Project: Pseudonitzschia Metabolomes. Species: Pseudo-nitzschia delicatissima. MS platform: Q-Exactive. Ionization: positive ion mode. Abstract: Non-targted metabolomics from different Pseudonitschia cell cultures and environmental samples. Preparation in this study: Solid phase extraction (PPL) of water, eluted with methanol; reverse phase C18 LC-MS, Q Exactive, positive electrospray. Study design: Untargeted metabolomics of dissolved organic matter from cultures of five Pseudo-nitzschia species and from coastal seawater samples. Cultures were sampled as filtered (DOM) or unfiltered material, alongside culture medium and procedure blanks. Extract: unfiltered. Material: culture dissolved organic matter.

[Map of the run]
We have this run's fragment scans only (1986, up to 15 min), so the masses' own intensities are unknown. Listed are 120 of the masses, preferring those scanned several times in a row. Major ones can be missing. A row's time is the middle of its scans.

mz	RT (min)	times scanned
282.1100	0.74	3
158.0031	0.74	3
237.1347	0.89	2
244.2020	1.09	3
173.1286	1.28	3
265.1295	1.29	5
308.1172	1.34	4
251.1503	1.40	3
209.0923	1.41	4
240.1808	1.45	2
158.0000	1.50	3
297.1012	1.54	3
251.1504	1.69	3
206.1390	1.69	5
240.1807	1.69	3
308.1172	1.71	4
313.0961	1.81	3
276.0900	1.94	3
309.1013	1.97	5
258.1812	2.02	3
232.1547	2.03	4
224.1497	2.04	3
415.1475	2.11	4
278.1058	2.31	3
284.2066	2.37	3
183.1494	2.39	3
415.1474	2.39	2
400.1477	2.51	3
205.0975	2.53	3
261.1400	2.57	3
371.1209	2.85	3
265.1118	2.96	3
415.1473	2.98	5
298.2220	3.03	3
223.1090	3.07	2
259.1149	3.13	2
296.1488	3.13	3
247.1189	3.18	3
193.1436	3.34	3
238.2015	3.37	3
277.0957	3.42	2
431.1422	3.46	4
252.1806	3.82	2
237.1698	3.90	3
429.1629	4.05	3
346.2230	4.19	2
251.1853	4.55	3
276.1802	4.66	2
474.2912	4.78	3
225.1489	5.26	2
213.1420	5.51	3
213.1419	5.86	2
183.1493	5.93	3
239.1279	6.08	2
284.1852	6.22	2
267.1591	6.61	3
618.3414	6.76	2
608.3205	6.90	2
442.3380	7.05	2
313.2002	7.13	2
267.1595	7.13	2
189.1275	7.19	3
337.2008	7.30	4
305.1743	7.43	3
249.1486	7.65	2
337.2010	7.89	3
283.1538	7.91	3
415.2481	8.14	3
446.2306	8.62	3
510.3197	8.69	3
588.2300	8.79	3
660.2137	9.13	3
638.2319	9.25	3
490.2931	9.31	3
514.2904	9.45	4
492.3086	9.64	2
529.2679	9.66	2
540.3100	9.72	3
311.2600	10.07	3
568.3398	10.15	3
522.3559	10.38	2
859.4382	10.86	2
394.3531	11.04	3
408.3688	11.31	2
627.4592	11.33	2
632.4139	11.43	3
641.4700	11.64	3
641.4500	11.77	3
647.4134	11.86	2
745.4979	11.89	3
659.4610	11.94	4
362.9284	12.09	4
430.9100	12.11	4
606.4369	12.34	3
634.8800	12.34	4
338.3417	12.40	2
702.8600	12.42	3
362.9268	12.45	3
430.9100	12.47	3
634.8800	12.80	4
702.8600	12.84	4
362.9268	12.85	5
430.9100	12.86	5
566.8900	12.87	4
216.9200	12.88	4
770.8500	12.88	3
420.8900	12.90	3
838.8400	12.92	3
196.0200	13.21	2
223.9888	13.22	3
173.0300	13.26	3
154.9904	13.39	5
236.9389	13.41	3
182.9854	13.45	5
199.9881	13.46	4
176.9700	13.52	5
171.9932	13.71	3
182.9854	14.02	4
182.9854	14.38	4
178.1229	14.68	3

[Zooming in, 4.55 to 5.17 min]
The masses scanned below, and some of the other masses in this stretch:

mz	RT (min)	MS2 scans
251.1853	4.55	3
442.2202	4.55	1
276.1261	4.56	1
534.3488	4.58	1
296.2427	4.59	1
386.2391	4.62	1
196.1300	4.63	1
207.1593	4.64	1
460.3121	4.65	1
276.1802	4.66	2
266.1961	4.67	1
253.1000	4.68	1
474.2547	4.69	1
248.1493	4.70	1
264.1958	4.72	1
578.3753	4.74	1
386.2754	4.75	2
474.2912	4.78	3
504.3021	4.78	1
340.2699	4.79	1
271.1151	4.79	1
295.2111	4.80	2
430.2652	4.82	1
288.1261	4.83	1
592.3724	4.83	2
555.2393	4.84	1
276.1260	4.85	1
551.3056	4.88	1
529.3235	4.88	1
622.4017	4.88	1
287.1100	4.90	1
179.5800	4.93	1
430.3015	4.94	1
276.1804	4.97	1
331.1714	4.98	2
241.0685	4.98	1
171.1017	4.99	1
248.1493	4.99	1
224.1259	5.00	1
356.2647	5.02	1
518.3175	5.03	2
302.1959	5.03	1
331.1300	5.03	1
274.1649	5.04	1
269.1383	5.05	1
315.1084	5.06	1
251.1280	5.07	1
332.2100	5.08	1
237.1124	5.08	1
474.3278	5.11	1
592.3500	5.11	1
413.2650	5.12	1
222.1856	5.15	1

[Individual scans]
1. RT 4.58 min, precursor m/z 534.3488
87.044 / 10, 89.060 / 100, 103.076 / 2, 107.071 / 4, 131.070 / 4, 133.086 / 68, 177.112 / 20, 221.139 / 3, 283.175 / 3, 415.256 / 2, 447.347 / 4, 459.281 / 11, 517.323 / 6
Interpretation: Likely formula C23H48O12 ([M+NH4]+, ion C23H52NO12+). Likely class: Organooxygen compounds.
Peak assignments: 517.323 = C23H49O12+; 459.281 = C20H43O11+; 177.112 = C8H17O4+; 133.086 = C6H13O3+; 107.071 = C4H11O3+; 89.060 = C4H9O2+; 87.044 = C4H7O2+

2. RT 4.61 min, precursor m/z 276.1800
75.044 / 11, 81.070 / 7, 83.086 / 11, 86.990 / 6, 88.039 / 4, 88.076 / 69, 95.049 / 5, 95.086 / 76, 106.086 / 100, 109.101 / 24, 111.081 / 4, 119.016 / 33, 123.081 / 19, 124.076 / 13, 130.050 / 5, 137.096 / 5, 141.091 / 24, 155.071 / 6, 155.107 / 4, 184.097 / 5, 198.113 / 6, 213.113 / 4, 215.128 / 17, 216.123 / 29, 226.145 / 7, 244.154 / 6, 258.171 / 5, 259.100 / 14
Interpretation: Best ion formula, uncertain: C13H26NO5+.
Peak assignments: 258.171 = C13H24NO4+; 244.154 = C12H22NO4+; 226.145 = C12H20NO3+; 216.123 = C10H18NO4+; 215.128 = C11H19O4+; 198.113 = C10H16NO3+; 155.107 = C9H15O2+; 141.091 = C8H13O2+; 137.096 = C9H13O+; 130.050 = C5H8NO3+; 124.076 = C7H10NO+; 123.081 = C8H11O+; 111.081 = C7H11O+; 109.101 = C8H13+; 106.086 = C4H12NO2+; 95.086 = C7H11+; 95.049 = C6H7O+; 88.076 = C4H10NO+; 88.039 = C3H6NO2+; 83.086 = C6H11+; 81.070 = C6H9+; 75.044 = C3H7O2+

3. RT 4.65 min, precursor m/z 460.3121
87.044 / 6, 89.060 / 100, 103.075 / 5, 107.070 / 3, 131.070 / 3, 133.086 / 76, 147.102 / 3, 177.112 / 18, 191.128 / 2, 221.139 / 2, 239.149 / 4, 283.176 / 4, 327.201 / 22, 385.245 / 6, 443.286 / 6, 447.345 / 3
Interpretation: Likely formula C20H42O10 ([M+NH4]+, ion C20H46NO10+). Likely class: Organooxygen compounds.
Structure candidates for C20H42O10 [M+NH4]+, most likely first: 0.09 CC(O)COC(C)COCCOCCOCCOCCOCCOCCOCCO (in silico); 0.06 CC(CO)OCC(C)OCCOCCOCCOCCOCCOCCOCCO (in silico); 0.85 something else
Peak assignments: 443.286 = C20H43O10+; 385.245 = C17H37O9+; 327.201 = C14H31O8+; 283.176 = C12H27O7+; 177.112 = C8H17O4+; 133.086 = C6H13O3+; 103.075 = C5H11O2+; 89.060 = C4H9O2+; 87.044 = C4H7O2+

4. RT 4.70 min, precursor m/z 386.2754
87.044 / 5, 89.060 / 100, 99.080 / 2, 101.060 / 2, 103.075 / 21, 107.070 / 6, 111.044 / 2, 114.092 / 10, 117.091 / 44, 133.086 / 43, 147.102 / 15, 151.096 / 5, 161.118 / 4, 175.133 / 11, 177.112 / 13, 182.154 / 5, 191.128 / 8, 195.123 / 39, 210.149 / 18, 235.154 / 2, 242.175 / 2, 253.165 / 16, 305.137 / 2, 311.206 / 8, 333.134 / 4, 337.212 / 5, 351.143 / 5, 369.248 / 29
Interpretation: Likely formula C17H36O8 ([M+NH4]+, ion C17H40NO8+). Likely class: Organooxygen compounds.
Structure candidates for C17H36O8 [M+NH4]+, most likely first: 0.16 CC(CO)OCC(C)OCC(C)OCCOCCOCCOCCO (in silico); 0.84 something else
Peak assignments: 369.248 = C17H37O8+; 311.206 = C14H31O7+; 253.165 = C11H25O6+; 210.149 = C12H20NO2+; 195.123 = C8H19O5+; 191.128 = C9H19O4+; 182.154 = C11H20NO+; 177.112 = C8H17O4+; 175.133 = C9H19O3+; 161.118 = C8H17O3+; 151.096 = C6H15O4+; 147.102 = C7H15O3+; 133.086 = C6H13O3+; 117.091 = C6H13O2+; 107.070 = C4H11O3+; 103.075 = C5H11O2+; 89.060 = C4H9O2+; 87.044 = C4H7O2+

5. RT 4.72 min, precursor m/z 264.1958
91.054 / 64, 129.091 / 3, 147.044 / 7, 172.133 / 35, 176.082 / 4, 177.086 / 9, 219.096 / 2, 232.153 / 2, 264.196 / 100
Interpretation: Likely formula C16H26NO2 ([M]+, ion C16H26NO2+).
Structure candidates, most likely first: 0.21 COC(=O)CCCCC[N+](C)(C)Cc1ccccc1 as [M]+ (in silico); 0.09 methyl 6-[benzyl(ethyl)amino]hexanoate, CCN(CCCCCC(=O)OC)Cc1ccccc1 as [M+H]+; 0.70 something else
Peak assignments: 264.196 = precursor; 172.133 = C9H18NO2+; 129.091 = C7H13O2+; 91.054 = C7H7+

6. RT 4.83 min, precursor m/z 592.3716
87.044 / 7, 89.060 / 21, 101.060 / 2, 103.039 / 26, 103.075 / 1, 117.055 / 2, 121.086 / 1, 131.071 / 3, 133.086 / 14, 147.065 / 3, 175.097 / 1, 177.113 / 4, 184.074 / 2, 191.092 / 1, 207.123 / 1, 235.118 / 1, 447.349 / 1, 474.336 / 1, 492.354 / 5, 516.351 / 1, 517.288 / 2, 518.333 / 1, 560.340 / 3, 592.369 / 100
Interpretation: Best ion formula, uncertain: C28H51N5NaO7+. Another ion of the same compound would help confirm this.
Peak assignments: 592.369 = precursor; 517.288 = C26H42N2NaO7+; 131.071 = C6H11O3+; 117.055 = C5H9O3+; 103.075 = C5H11O2+; 103.039 = C4H7O3+; 101.060 = C5H9O2+; 87.044 = C4H7O2+

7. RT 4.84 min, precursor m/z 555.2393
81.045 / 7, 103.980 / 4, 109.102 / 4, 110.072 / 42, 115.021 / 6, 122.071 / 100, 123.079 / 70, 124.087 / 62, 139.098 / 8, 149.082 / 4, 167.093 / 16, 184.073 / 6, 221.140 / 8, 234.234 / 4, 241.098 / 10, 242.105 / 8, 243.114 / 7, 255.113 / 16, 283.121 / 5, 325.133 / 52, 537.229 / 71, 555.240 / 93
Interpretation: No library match. Formula candidates: C35H31N4O3+, score 0.24; C27H35N6O5S+, score 0.12. Neutral losses: H2O to 537.229. Fragments with one fitting formula: 139.098 C6H11N4+, 124.087 C6H10N3+, 122.071 C6H8N3+, 110.072 C5H8N3+, 81.045 C4H5N2+.

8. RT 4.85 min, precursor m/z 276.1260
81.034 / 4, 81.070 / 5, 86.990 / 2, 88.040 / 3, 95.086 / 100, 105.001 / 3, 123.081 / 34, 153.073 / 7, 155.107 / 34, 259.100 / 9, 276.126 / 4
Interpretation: The ion is C12H22NO4S+.
Peak assignments: 276.126 = precursor; 259.100 = C12H19O4S+; 155.107 = C9H15O2+; 153.073 = C9H13S+; 123.081 = C8H11O+; 95.086 = C7H11+; 81.070 = C6H9+

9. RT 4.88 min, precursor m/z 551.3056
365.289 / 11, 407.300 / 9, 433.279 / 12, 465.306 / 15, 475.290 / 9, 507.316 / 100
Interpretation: Likely formula C25H44N4O8 ([M+Na]+, ion C25H44N4NaO8+). Another ion of the same compound would help confirm this.
Peak assignments: 507.316 = C24H44N4NaO6+; 475.290 = C23H40N4NaO5+; 465.306 = C22H42N4NaO5+

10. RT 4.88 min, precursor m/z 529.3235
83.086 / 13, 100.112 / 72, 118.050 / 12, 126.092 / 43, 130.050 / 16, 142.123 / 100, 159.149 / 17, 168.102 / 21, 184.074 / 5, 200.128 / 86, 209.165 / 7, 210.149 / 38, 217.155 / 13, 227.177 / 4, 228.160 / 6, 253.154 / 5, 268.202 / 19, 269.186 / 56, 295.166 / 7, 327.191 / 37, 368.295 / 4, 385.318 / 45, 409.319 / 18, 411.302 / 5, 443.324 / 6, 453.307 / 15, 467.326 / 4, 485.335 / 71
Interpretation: Appears at about the same time as scan 9, and the two masses fit one molecule, C25H44N4O8, as [M+Na]+ there and [M+H]+ here. That would make the ion C25H45N4O8+.
Peak assignments: 485.335 = C24H45N4O6+; 453.307 = C23H41N4O5+; 443.324 = C22H43N4O5+; 385.318 = C20H41N4O3+; 327.191 = C16H27N2O5+; 295.166 = C15H23N2O4+; 269.186 = C14H25N2O3+; 268.202 = C14H26N3O2+; 253.154 = C13H21N2O3+; 228.160 = C12H22NO3+; 217.155 = C10H21N2O3+; 210.149 = C12H20NO2+; 209.165 = C12H21N2O+; 200.128 = C10H18NO3+; 168.102 = C9H14NO2+; 159.149 = C8H19N2O+; 142.123 = C8H16NO+; 130.050 = C5H8NO3+; 126.092 = C7H12NO+; 118.050 = C4H8NO3+; 100.112 = C6H14N+; 83.086 = C6H11+

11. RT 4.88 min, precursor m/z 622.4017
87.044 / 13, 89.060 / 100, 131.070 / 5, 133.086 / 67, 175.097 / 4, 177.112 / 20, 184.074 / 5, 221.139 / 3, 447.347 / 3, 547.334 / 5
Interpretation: Likely formula C27H56O14 ([M+NH4]+, ion C27H60NO14+). Likely class: Organooxygen compounds.
Peak assignments: 547.334 = C24H51O13+; 177.112 = C8H17O4+; 175.097 = C8H15O4+; 133.086 = C6H13O3+; 131.070 = C6H11O3+; 89.060 = C4H9O2+; 87.044 = C4H7O2+

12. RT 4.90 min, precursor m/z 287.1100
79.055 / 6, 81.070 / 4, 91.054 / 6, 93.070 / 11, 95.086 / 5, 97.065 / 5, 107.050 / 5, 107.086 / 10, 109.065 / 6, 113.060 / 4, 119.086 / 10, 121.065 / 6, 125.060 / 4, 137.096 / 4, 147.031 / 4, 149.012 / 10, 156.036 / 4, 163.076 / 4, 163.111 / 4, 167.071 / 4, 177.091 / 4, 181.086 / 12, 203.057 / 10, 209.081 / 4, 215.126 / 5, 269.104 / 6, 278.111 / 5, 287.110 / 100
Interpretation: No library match. Formula candidates: C11H20NaO7+, score 0.10. Fragments with one fitting formula: 137.096 C9H13O+, 121.065 C8H9O+, 119.086 C9H11+, 113.060 C6H9O2+, 109.065 C7H9O+, 107.086 C8H11+, 107.050 C7H7O+, 97.065 C6H9O+, 95.086 C7H11+, 93.070 C7H9+, 91.054 C7H7+, 81.070 C6H9+, 79.055 C6H7+.

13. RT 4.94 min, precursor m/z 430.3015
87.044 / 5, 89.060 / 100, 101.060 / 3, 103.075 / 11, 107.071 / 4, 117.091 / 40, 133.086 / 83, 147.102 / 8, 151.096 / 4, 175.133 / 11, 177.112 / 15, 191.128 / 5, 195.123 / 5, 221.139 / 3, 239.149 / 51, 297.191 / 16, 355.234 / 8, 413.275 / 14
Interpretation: Likely formula C19H40O9 ([M+NH4]+, ion C19H44NO9+). Likely class: Organooxygen compounds.
Peak assignments: 413.275 = C19H41O9+; 355.234 = C16H35O8+; 297.191 = C13H29O7+; 239.149 = C10H23O6+; 195.123 = C8H19O5+; 191.128 = C9H19O4+; 177.112 = C8H17O4+; 175.133 = C9H19O3+; 151.096 = C6H15O4+; 147.102 = C7H15O3+; 133.086 = C6H13O3+; 117.091 = C6H13O2+; 103.075 = C5H11O2+; 89.060 = C4H9O2+; 87.044 = C4H7O2+

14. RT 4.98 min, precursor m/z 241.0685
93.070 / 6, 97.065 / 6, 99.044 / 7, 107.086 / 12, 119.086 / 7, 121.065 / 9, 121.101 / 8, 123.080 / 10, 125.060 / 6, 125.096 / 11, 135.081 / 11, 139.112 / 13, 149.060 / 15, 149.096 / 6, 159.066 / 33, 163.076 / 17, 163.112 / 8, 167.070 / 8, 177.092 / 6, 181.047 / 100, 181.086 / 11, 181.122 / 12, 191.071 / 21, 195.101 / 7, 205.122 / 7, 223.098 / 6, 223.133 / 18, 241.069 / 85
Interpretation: The ion is C9H14NaO6+.
Structure candidates for C9H14O6 [M+Na]+, most likely first: 0.35 triacetin, CC(=O)OCC(COC(C)=O)OC(C)=O; 0.03 3-acetyloxy-2-(acetyloxymethyl)-2-methylpropanoic acid, CC(=O)OCC(C)(COC(C)=O)C(=O)O; 0.62 something else
Peak assignments: 241.069 = precursor; 181.047 = C7H10NaO4+; 167.070 = C9H11O3+; 159.066 = C7H11O4+; 149.060 = C9H9O2+; 125.060 = C7H9O2+; 123.080 = C8H11O+; 121.065 = C8H9O+; 99.044 = C5H7O2+; 97.065 = C6H9O+; 93.070 = C7H9+

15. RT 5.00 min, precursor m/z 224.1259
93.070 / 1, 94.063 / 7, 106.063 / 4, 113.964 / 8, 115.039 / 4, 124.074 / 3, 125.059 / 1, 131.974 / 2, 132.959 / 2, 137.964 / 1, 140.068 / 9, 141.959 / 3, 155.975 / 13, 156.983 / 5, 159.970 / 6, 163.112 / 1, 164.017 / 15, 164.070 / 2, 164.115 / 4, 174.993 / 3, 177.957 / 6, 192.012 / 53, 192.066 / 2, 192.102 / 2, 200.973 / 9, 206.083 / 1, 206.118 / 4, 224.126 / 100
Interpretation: Reads as inorganic or metal-containing ion. A better scan would help confirm this.

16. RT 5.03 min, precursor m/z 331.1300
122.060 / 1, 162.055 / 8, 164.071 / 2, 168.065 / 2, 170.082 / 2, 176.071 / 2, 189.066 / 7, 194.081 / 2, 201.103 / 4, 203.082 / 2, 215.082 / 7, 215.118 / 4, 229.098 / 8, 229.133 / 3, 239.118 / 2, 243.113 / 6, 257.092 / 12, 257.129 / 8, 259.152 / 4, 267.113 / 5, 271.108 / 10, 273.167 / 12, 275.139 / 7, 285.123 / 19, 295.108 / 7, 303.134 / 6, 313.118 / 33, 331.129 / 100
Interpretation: The ion is C17H19N2O5+.
Peak assignments: 331.129 = precursor; 313.118 = C17H17N2O4+; 303.134 = C16H19N2O4+; 295.108 = C17H15N2O3+; 285.123 = C16H17N2O3+; 275.139 = C15H19N2O3+; 271.108 = C15H15N2O3+; 267.113 = C16H15N2O2+; 257.129 = C15H17N2O2+; 257.092 = C14H13N2O3+; 243.113 = C14H15N2O2+; 239.118 = C15H15N2O+; 229.133 = C14H17N2O+; 229.098 = C13H13N2O2+; 215.118 = C13H15N2O+; 215.082 = C12H11N2O2+; 203.082 = C11H11N2O2+; 201.103 = C12H13N2O+; 194.081 = C10H12NO3+; 189.066 = C10H9N2O2+; 176.071 = C10H10NO2+; 170.082 = C8H12NO3+; 168.065 = C8H10NO3+; 164.071 = C9H10NO2+; 162.055 = C9H8NO2+; 122.060 = C7H8NO+

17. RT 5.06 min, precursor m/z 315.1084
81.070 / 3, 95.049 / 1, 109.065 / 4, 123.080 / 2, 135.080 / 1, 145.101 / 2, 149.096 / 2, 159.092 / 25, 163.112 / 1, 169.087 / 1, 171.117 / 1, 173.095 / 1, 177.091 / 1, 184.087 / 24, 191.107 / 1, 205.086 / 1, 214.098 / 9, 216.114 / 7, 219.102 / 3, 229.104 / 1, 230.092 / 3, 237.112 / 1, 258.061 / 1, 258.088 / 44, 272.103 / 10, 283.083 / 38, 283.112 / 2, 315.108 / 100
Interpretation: Likely formula C15H14N4O4 ([M+H]+, ion C15H15N4O4+). Likely class: Pteridines and derivatives.
Peak assignments: 315.108 = precursor; 283.083 = C14H11N4O3+; 272.103 = C14H14N3O3+; 258.088 = C13H12N3O3+; 230.092 = C12H12N3O2+; 219.102 = C13H15O3+; 216.114 = C12H14N3O+; 214.098 = C12H12N3O+; 184.087 = C11H10N3+; 159.092 = C10H11N2+; 109.065 = C7H9O+; 81.070 = C6H9+

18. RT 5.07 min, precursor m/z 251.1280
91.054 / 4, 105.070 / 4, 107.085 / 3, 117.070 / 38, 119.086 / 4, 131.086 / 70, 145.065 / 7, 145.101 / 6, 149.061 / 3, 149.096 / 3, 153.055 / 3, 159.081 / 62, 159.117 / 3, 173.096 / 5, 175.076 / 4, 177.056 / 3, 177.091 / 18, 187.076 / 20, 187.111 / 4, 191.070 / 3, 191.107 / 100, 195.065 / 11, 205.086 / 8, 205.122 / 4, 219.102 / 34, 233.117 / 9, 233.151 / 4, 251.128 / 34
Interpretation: The ion is C14H19O4+.
Peak assignments: 251.128 = precursor; 233.117 = C14H17O3+; 219.102 = C13H15O3+; 205.086 = C12H13O3+; 195.065 = C10H11O4+; 191.107 = C12H15O2+; 187.111 = C13H15O+; 187.076 = C12H11O2+; 177.091 = C11H13O2+; 175.076 = C11H11O2+; 173.096 = C12H13O+; 159.081 = C11H11O+; 145.101 = C11H13+; 145.065 = C10H9O+; 131.086 = C10H11+; 117.070 = C9H9+; 91.054 = C7H7+

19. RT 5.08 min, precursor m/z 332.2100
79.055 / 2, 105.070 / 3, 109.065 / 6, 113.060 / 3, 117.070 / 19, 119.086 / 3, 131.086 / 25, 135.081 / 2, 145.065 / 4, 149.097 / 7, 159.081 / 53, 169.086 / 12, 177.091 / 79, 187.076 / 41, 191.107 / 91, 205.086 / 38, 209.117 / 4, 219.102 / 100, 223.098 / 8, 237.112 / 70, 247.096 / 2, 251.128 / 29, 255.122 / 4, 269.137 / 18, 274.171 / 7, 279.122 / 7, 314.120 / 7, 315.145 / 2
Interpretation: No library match. No confident formula. Fragments with one fitting formula: 131.086 C10H11+, 117.070 C9H9+, 109.065 C7H9O+.

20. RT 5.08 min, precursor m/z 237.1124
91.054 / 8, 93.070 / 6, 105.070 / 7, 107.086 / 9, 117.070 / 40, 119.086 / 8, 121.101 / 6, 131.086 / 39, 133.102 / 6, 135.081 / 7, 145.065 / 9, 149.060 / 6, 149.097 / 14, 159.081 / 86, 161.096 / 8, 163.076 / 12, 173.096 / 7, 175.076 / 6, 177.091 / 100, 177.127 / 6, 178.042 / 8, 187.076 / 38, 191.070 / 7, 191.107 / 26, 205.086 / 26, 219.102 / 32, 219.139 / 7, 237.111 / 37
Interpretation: The ion is C13H17O4+.
Peak assignments: 237.111 = precursor; 219.102 = C13H15O3+; 205.086 = C12H13O3+; 191.107 = C12H15O2+; 191.070 = C11H11O3+; 187.076 = C12H11O2+; 177.091 = C11H13O2+; 175.076 = C11H11O2+; 173.096 = C12H13O+; 163.076 = C10H11O2+; 161.096 = C11H13O+; 159.081 = C11H11O+; 149.097 = C10H13O+; 149.060 = C9H9O2+; 145.065 = C10H9O+; 135.081 = C9H11O+; 133.102 = C10H13+; 131.086 = C10H11+; 121.101 = C9H13+; 119.086 = C9H11+; 117.070 = C9H9+; 107.086 = C8H11+; 105.070 = C8H9+; 93.070 = C7H9+; 91.054 = C7H7+

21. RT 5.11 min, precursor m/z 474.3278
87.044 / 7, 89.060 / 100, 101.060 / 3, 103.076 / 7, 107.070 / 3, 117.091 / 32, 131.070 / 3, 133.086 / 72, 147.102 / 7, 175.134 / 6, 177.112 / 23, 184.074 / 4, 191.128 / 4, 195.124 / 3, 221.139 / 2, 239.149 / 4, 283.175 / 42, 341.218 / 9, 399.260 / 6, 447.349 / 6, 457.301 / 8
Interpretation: Likely formula C21H44O10 ([M+NH4]+, ion C21H48NO10+). Likely class: Organooxygen compounds.
Structure candidates for C21H44O10 [M+NH4]+, most likely first: 0.15 CC(CO)OCC(C)OCC(C)OCCOCCOCCOCCOCCOCCO (in silico); 0.04 CC(O)COC(C)COC(C)COCCOCCOCCOCCOCCOCCO (in silico); 0.81 something else
Peak assignments: 457.301 = C21H45O10+; 399.260 = C18H39O9+; 341.218 = C15H33O8+; 283.175 = C12H27O7+; 177.112 = C8H17O4+; 175.134 = C9H19O3+; 147.102 = C7H15O3+; 133.086 = C6H13O3+; 117.091 = C6H13O2+; 103.076 = C5H11O2+; 89.060 = C4H9O2+; 87.044 = C4H7O2+

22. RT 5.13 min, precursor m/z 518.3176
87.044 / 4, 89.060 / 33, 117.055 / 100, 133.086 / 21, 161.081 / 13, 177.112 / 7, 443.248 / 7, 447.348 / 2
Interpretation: Likely formula C22H44O12 ([M+NH4]+, ion C22H48NO12+). Likely class: Carboxylic acids and derivatives.
Structure candidates for C22H44O12 [M+NH4]+, most likely first: 0.25 COC(=O)CCOCCOCCOCCOCCOCCOCCOCCOCCOCCO; 0.07 COCCOCCOCCOCCOCCOCCOCCOCCOCCOCC(=O)OC; 0.04 CCOC(=O)COCCOCCOCCOCCOCCOCCOCCOCCOCCO (in silico); 0.64 something else
Peak assignments: 443.248 = C19H39O11+; 177.112 = C8H17O4+; 161.081 = C7H13O4+; 133.086 = C6H13O3+; 117.055 = C5H9O3+; 89.060 = C4H9O2+

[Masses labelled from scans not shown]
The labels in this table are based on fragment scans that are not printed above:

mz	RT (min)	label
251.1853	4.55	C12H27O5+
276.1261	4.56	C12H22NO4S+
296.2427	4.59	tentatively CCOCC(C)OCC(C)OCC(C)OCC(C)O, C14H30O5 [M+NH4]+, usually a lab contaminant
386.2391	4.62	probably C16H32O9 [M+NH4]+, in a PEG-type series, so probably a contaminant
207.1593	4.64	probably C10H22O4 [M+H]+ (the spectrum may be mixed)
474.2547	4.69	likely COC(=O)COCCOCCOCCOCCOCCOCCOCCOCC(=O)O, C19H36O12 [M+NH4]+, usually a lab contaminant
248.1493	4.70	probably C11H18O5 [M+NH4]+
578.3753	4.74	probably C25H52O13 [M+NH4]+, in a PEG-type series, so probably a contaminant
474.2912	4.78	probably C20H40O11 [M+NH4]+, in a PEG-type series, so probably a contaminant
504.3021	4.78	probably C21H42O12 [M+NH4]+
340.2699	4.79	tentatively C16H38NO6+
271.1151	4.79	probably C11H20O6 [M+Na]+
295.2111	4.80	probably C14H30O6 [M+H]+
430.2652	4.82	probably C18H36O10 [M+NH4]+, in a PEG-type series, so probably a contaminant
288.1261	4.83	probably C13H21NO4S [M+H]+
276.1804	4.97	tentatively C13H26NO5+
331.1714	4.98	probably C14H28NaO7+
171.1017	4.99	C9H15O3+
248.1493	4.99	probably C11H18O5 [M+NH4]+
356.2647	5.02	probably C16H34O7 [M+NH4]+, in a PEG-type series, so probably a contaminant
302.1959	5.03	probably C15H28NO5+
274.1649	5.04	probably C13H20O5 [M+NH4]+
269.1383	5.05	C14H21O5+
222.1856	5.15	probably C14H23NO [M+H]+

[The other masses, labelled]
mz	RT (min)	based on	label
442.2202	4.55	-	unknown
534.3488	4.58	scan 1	probably C23H48O12 [M+NH4]+, in a PEG-type series, so probably a contaminant
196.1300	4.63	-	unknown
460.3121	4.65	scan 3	probably C20H42O10 [M+NH4]+, in a PEG-type series, so probably a contaminant
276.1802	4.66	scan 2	tentatively C13H26NO5+
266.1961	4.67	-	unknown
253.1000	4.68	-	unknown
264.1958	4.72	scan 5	probably C16H26NO2 [M]+
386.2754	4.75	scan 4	probably C17H36O8 [M+NH4]+, in a PEG-type series, so probably a contaminant
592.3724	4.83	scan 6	tentatively C28H51N5NaO7+
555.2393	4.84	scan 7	unknown
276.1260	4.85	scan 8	C12H22NO4S+
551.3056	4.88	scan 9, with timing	probably [M+Na]+ of the molecule that gives 529.3235 (C25H44N4O8)
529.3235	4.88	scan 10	probably C25H44N4O8 [M+H]+
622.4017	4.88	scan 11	probably C27H56O14 [M+NH4]+, in a PEG-type series, so probably a contaminant
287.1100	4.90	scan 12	unknown
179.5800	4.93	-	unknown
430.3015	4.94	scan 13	probably C19H40O9 [M+NH4]+, in a PEG-type series, so probably a contaminant
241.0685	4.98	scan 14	C9H14NaO6+
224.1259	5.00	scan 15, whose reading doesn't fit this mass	unknown
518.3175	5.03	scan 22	probably C22H44O12 [M+NH4]+, in a PEG-type series, so probably a contaminant
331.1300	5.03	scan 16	C17H19N2O5+
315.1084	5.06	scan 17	probably C15H14N4O4 [M+H]+
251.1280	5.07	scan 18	C14H19O4+
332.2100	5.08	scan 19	unknown
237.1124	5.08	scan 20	C13H17O4+
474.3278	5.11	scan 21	probably C21H44O10 [M+NH4]+, in a PEG-type series, so probably a contaminant
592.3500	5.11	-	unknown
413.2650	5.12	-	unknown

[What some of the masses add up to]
- At 4.88 min, 2 masses probably come from one molecule, C25H44N4O8: 529.3235 [M+H]+ and 551.3056 [M+Na]+.